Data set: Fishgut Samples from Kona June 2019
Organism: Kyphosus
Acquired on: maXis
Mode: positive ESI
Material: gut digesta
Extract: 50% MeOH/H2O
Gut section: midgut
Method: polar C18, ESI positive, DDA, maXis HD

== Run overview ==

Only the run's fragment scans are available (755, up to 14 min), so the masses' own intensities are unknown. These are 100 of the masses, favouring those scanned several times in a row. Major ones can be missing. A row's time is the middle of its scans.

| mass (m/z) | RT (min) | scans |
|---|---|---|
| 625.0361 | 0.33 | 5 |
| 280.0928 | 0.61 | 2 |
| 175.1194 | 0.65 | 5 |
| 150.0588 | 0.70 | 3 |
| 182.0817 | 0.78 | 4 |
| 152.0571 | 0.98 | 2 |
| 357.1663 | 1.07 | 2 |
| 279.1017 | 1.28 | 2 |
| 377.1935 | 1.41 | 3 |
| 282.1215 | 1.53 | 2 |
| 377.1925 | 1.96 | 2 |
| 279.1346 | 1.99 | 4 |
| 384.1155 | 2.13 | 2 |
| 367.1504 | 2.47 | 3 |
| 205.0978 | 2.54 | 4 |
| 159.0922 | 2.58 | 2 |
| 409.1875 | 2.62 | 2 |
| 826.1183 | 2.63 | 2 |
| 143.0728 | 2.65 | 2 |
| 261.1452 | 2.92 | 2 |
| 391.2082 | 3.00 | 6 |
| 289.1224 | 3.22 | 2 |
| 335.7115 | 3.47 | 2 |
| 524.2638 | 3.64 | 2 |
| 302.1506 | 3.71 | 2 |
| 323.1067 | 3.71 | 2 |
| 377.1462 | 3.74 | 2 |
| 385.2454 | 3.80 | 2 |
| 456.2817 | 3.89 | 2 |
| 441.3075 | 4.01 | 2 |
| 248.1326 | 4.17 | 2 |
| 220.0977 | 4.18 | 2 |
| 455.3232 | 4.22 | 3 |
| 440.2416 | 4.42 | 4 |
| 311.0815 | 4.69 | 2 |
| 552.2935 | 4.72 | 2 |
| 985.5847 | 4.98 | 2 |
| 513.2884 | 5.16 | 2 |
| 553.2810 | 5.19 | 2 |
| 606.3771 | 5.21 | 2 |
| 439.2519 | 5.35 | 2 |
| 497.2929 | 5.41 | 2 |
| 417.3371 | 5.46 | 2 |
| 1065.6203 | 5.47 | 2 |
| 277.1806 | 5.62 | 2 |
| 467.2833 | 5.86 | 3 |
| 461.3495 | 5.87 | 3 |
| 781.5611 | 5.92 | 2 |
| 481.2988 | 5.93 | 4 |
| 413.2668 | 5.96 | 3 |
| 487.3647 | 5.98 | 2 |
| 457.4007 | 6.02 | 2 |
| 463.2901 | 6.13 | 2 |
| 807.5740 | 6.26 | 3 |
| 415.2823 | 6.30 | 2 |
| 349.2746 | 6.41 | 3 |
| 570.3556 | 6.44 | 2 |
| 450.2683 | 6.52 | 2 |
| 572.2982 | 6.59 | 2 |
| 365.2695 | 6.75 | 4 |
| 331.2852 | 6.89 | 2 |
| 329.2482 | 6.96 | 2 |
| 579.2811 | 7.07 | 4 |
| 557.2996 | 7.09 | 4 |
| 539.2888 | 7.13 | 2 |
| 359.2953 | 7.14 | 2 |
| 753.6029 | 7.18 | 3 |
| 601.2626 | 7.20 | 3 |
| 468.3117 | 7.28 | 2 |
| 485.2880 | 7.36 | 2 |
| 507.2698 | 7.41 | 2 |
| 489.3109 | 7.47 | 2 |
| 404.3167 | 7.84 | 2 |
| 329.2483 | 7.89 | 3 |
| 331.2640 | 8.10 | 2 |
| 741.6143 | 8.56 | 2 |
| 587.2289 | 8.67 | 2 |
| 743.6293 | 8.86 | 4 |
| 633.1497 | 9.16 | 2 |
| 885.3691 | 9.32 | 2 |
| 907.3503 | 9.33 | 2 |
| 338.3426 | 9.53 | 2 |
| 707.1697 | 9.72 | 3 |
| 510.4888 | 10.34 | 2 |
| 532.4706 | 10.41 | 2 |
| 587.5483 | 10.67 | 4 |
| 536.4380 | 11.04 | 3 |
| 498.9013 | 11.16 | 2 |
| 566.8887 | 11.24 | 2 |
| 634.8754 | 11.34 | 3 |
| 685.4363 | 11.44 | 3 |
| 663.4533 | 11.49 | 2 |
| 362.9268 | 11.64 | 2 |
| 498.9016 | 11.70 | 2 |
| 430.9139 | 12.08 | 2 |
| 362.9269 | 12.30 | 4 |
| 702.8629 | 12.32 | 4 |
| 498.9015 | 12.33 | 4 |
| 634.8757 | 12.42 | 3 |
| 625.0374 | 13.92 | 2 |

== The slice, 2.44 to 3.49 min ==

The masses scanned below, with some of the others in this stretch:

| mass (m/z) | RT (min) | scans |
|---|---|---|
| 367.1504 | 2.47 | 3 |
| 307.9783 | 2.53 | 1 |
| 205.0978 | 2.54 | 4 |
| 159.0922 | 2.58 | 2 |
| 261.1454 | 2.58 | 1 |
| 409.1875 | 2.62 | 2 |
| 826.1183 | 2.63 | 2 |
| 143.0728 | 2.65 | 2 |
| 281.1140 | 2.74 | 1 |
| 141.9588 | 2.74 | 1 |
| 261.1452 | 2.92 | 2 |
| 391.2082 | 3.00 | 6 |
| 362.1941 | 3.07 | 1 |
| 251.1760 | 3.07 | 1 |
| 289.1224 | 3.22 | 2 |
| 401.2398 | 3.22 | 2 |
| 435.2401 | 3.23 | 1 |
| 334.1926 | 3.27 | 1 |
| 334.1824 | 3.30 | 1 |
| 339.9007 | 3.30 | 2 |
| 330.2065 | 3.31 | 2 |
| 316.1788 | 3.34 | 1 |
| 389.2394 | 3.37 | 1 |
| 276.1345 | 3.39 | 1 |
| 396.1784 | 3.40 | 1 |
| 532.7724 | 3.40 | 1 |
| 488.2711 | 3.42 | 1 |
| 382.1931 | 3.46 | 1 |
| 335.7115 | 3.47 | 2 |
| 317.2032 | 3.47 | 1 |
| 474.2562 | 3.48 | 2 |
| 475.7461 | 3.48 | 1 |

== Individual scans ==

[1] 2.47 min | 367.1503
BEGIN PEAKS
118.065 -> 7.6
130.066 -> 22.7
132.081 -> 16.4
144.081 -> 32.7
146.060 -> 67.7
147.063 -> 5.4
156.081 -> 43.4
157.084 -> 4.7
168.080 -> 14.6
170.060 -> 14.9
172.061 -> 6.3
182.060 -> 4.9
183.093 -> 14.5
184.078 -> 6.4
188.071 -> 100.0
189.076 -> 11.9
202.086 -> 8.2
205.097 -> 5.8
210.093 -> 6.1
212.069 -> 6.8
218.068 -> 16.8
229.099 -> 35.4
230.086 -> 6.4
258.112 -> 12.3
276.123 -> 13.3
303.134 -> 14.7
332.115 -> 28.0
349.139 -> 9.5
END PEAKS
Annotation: Fragments: 188.071 C11H10NO2+, 146.060 C9H8NO+. Neutral formula C17H22N2O7 ([M+H]+); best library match 1-beta-D-Glucopyranosyl-L-tryptophan, SMILES NC(Cc1cn(C2OC(CO)C(O)C(O)C2O)c2ccccc12)C(=O)O. Regioisomers cannot be ruled out by MS2.

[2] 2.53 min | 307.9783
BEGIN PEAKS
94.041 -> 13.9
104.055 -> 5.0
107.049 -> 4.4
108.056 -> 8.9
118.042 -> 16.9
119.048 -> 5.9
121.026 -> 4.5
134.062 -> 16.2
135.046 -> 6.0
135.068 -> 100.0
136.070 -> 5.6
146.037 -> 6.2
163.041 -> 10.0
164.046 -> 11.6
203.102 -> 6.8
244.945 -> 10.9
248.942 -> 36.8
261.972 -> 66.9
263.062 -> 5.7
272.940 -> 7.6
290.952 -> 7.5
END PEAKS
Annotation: Reads as metal adduct ion. Estimated probability 0.51.

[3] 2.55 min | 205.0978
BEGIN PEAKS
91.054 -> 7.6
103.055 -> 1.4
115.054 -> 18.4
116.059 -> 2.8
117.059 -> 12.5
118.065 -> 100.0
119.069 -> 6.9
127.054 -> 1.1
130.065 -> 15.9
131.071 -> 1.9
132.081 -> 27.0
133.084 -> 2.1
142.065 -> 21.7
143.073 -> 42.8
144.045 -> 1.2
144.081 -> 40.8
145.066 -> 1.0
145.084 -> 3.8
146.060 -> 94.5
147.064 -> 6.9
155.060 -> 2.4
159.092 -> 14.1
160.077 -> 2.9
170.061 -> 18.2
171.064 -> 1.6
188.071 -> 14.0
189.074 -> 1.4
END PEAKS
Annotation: C11H12N2O2, seen as [M+H]+. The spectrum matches Tryptophan, NC(Cc1c[nH]c2ccccc12)C(=O)O (MSI level 2).

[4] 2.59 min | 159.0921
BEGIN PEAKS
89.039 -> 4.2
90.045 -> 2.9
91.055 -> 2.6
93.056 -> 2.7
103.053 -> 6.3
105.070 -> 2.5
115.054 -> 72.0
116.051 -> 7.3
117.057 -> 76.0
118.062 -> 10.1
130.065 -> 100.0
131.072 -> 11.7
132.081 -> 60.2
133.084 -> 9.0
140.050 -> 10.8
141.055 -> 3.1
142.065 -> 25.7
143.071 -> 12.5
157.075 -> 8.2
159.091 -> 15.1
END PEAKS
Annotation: Likely formula C10H10N2 ([M+H]+, ion C10H11N2+). Estimated probability 0.94.
Structure candidates for C10H10N2 [M+H]+, most likely first: 1,2,3,4-tetrahydropyrrolo[2,3-b]indole, c1ccc2c3c([nH]c2c1)NCC3, p=0.39 | 3-(aziridin-2-yl)-1H-indole, c1ccc2c(C3CN3)c[nH]c2c1, p=0.10 | 2-(1H-indol-3-yl)ethanimine, N=CCc1c[nH]c2ccccc12, p=0.06 | something else, p=0.45

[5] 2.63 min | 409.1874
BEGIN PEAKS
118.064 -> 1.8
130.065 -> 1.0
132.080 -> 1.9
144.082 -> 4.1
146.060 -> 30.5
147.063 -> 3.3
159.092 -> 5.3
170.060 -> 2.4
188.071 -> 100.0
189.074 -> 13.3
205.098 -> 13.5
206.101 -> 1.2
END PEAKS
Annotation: Elutes with scan 3, and the two masses fit one molecule, C11H12N2O2, as [M+H]+ there and [2M+H]+ here. The ion is then C22H25N4O4+.

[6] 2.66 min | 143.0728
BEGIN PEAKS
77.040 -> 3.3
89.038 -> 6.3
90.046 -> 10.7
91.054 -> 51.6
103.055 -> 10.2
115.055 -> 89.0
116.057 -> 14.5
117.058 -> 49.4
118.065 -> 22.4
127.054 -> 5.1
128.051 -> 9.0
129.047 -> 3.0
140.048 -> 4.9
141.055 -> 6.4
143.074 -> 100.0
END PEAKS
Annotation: Fragments with one fitting formula: 141.055 C7H9O3+, 127.054 C10H7+, 115.055 C9H7+, 103.055 C8H7+, 91.054 C7H7+. Commonly read as 91.054 (benzyl or tropylium), though other structures fit. No formula scored well. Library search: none.

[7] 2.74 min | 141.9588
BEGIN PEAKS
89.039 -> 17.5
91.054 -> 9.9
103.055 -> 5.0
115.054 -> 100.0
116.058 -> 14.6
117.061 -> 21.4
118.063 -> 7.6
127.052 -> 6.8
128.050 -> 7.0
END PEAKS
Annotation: No formula scored well. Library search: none.

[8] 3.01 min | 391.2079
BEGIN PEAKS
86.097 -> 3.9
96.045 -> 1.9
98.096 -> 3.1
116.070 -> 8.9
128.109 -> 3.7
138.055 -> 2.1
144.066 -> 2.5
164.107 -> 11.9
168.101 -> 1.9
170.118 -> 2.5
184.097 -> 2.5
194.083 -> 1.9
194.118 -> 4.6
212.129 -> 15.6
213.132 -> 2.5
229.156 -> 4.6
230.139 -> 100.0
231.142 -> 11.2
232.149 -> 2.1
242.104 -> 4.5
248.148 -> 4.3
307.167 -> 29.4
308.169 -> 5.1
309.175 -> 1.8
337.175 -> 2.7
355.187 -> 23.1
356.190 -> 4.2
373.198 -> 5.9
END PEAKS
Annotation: Likely formula C17H30N2O8 ([M+H]+, ion C17H31N2O8+). Estimated probability 0.94. Likely class: Carboxylic acids and derivatives.
Structure candidates for C17H30N2O8 [M+H]+, most likely first: CC(C)CC(NCC(=O)C(O)C(O)C(O)CO)C(=O)N1CCCC1C(=O)O (in silico), p=0.17 | CCC(C)C(NCC(=O)C(O)C(O)C(O)CO)C(=O)N1CCCC1C(=O)O (in silico), p=0.03 | something else, p=0.80

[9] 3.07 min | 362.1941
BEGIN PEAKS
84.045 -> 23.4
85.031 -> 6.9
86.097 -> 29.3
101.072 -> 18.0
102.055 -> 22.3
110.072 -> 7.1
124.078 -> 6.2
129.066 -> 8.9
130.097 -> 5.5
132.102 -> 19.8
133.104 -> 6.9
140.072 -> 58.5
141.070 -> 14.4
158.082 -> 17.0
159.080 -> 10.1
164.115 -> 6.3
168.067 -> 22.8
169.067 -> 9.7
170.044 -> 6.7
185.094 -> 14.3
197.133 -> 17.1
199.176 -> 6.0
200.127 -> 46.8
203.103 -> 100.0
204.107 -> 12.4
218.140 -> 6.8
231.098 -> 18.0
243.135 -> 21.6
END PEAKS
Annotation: Fragment formulas: 203.103 C8H15N2O4+, 86.097 C5H12N+, 84.045 C4H6NO+. Likely formula C15H27N3O7 ([M+H]+, ion C15H28N3O7+). Estimated probability 0.93.
Structure candidates for C15H27N3O7 [M+H]+, most likely first: Thr-Glu-Leu, CC(C)CC(NC(=O)C(CCC(=O)O)NC(=O)C(N)C(C)O)C(=O)O, p=0.16 | Thr-Glu-Ile, CCC(C)C(NC(=O)C(CCC(=O)O)NC(=O)C(N)C(C)O)C(=O)O, p=0.14 | something else, p=0.70

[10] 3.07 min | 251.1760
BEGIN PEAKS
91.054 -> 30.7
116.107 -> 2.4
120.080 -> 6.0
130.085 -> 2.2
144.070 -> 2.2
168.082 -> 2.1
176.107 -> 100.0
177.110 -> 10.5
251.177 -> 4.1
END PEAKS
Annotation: Likely formula C14H22N2O2 ([M+H]+, ion C14H23N2O2+). Estimated probability 0.99.

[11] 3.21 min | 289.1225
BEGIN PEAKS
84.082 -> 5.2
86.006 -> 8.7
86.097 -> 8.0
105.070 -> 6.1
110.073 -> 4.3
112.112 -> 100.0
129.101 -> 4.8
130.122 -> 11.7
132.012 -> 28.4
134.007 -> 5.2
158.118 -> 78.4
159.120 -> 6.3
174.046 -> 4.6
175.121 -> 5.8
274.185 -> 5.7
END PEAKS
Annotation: Formula candidates: C12H21N2O4S+, score 0.54. If right, neutral C12H20N2O4S, [M+H]+. If C12H21N2O4S+: fragments: 158.118 C8H16NO2+, 112.112 C7H14N+. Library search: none.

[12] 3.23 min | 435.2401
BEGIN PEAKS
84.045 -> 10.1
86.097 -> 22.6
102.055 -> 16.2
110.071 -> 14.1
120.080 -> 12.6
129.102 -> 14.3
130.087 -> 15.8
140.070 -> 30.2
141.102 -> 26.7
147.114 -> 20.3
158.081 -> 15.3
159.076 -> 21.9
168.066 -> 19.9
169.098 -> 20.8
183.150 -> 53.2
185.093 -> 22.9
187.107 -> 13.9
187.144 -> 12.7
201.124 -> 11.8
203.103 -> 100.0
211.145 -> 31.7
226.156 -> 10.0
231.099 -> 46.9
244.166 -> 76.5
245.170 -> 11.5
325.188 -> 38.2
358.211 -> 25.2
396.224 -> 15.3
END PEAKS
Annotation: Reads as magnesium adduct ion (MgC15H38N3O8Na+). Estimated probability 0.59.

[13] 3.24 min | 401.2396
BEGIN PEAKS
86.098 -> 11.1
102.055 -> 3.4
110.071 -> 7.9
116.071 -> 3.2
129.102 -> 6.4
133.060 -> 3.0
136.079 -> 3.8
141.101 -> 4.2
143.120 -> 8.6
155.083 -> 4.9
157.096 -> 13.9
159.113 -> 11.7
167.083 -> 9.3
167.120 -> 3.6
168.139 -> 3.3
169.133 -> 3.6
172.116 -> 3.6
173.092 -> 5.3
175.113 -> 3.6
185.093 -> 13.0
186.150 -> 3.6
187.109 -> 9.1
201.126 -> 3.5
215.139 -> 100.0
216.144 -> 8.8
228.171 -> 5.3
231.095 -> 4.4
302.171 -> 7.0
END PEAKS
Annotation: Fragment formulas: 215.139 C10H19N2O3+, 185.093 C8H13N2O3+, 159.113 C7H15N2O2+. Likely formula C18H32N4O6 ([M+H]+, ion C18H33N4O6+). Estimated probability 0.95.
Structure candidates for C18H32N4O6 [M+H]+, most likely first: CC(C)C(N)C(=O)NC(CO)C(=O)N1CCCC1C(=O)NC(C(=O)O)C(C)C (in silico), p=0.11 | CC(C)C(NC(=O)C1CCCN1C(=O)C(NC(=O)C(N)CO)C(C)C)C(=O)O (in silico), p=0.07 | something else, p=0.82

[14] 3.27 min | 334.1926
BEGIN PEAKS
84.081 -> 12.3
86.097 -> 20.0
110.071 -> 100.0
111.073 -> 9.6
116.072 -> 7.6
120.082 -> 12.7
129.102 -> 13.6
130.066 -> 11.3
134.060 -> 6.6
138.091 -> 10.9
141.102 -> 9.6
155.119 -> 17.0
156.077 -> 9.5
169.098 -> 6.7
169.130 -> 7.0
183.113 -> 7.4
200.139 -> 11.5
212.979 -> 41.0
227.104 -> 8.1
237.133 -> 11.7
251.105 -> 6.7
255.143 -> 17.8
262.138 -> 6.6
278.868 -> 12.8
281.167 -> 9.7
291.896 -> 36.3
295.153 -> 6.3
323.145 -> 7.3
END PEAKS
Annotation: Fragments with one fitting formula: 155.119 C8H15N2O+, 120.082 C8H10N+, 110.071 C5H8N3+, 86.097 C5H12N+, 84.081 C5H10N+. Commonly read as 110.071 (histidine immonium), 86.097 (leucine or isoleucine immonium), though other structures fit. No formula scored well. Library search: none.

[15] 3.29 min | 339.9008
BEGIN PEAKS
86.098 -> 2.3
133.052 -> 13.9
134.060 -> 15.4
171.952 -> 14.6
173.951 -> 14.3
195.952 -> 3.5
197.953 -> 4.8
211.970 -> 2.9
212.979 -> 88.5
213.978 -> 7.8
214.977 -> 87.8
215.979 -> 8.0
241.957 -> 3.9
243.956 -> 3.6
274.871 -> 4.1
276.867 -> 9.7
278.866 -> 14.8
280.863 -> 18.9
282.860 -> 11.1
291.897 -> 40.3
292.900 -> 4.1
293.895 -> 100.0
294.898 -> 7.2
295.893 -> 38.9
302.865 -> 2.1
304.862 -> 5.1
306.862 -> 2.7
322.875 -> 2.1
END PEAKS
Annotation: Reads as inorganic or metal-containing ion. Estimated probability 0.80.

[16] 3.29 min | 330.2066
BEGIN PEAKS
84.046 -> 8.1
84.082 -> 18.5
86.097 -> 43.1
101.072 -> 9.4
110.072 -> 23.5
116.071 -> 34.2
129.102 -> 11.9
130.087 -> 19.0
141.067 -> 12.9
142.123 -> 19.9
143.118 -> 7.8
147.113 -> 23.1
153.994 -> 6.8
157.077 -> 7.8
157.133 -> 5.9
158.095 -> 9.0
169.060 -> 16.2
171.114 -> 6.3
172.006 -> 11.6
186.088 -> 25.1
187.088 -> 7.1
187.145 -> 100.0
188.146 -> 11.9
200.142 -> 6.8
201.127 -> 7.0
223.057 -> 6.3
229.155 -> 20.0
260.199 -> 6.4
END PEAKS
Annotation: Fragments with one fitting formula: 142.123 C8H16NO+, 130.087 C6H12NO2+, 116.071 C5H10NO2+, 101.072 C4H9N2O+, 86.097 C5H12N+. Commonly read as 86.097 (leucine or isoleucine immonium), though other structures fit. No formula scored well. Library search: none.

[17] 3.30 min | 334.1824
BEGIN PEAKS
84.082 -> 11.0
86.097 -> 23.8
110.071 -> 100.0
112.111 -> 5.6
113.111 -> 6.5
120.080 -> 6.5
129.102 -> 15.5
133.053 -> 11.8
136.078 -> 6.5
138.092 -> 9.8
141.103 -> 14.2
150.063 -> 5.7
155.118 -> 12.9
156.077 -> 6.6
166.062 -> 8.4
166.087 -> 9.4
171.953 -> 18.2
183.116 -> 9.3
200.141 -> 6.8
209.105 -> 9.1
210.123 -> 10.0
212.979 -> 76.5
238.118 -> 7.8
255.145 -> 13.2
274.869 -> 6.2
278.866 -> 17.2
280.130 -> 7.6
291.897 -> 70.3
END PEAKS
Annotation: Fragments with one fitting formula: 141.103 C7H13N2O+, 138.092 C8H12NO+, 110.071 C5H8N3+, 86.097 C5H12N+. Commonly read as 110.071 (histidine immonium), 86.097 (leucine or isoleucine immonium), though other structures fit. No formula scored well. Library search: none.

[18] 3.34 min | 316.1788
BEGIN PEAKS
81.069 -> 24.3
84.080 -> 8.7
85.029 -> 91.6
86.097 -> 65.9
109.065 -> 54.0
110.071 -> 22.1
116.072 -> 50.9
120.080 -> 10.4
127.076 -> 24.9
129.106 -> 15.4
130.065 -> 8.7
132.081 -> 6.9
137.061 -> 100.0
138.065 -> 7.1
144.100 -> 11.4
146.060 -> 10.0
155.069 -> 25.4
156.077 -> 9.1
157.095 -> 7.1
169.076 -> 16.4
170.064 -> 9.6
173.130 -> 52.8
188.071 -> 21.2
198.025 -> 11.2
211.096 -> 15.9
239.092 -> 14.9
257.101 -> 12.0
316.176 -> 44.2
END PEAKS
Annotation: Best ion formula, uncertain: C15H26NO6+.

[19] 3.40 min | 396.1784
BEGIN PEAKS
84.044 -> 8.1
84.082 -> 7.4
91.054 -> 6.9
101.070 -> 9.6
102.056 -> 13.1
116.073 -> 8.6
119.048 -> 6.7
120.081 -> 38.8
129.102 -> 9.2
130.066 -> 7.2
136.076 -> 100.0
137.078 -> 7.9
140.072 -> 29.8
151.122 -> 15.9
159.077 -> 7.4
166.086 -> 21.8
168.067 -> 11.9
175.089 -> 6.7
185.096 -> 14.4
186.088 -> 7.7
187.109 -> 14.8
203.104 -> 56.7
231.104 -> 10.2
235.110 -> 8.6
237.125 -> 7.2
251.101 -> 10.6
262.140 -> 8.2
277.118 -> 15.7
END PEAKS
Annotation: Likely formula C18H25N3O7 ([M+H]+, ion C18H26N3O7+). Estimated probability 0.95.

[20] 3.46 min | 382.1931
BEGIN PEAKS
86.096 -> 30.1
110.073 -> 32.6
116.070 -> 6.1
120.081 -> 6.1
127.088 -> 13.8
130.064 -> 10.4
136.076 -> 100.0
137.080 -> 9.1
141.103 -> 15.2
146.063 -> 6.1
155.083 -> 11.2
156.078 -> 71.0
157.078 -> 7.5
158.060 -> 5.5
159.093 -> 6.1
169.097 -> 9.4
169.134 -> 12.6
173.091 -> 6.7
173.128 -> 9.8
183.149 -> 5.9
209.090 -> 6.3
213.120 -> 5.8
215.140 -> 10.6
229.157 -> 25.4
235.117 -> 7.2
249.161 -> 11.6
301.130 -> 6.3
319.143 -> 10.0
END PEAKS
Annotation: Best ion formula, uncertain: C16H29N3NaO6+. Another ion of the same compound would help confirm this. Estimated probability 0.72.

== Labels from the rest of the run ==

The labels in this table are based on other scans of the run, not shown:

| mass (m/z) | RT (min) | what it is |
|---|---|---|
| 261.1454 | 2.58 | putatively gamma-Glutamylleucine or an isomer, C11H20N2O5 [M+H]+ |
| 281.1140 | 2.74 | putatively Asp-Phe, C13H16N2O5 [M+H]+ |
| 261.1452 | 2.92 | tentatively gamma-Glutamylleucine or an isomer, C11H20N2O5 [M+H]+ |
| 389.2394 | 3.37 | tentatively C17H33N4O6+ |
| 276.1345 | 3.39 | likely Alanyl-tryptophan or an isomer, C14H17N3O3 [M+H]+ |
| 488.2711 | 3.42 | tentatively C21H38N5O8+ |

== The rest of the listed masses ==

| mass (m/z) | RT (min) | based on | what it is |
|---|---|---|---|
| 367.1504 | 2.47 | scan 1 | putatively 1-beta-D-Glucopyranosyl-L-tryptophan, C17H22N2O7 [M+H]+ |
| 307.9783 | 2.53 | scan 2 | probably a metal adduct ion |
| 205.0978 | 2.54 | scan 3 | putatively Tryptophan, C11H12N2O2 [M+H]+ |
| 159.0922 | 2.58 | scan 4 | probably C10H10N2 [M+H]+ |
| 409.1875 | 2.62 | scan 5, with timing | probably [2M+H]+ of the molecule that gives 205.0978 (putatively Tryptophan) |
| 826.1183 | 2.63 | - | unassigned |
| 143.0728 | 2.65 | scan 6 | unassigned |
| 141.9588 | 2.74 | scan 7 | unassigned |
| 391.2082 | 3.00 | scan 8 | probably C17H30N2O8 [M+H]+ |
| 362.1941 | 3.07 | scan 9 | probably C15H27N3O7 [M+H]+ |
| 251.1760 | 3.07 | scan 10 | probably C14H22N2O2 [M+H]+ |
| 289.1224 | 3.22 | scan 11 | unassigned |
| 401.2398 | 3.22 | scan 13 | probably C18H32N4O6 [M+H]+ |
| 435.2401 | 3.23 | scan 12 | probably a magnesium adduct ion |
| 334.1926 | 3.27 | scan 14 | unassigned |
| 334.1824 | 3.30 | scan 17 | unassigned |
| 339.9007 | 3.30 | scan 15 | probably an inorganic or metal-containing ion |
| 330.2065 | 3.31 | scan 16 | unassigned |
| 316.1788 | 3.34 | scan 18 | tentatively C15H26NO6+ |
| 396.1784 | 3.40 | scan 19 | probably C18H25N3O7 [M+H]+ |
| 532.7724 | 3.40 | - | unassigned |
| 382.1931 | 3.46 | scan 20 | tentatively C16H29N3NaO6+ |
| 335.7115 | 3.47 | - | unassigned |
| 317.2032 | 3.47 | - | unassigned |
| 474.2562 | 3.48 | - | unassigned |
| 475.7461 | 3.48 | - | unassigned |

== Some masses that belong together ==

- At 2.54 min, 2 masses probably come from one molecule, putatively Tryptophan (C11H12N2O2): 205.0978 [M+H]+ and 409.1875 [2M+H]+.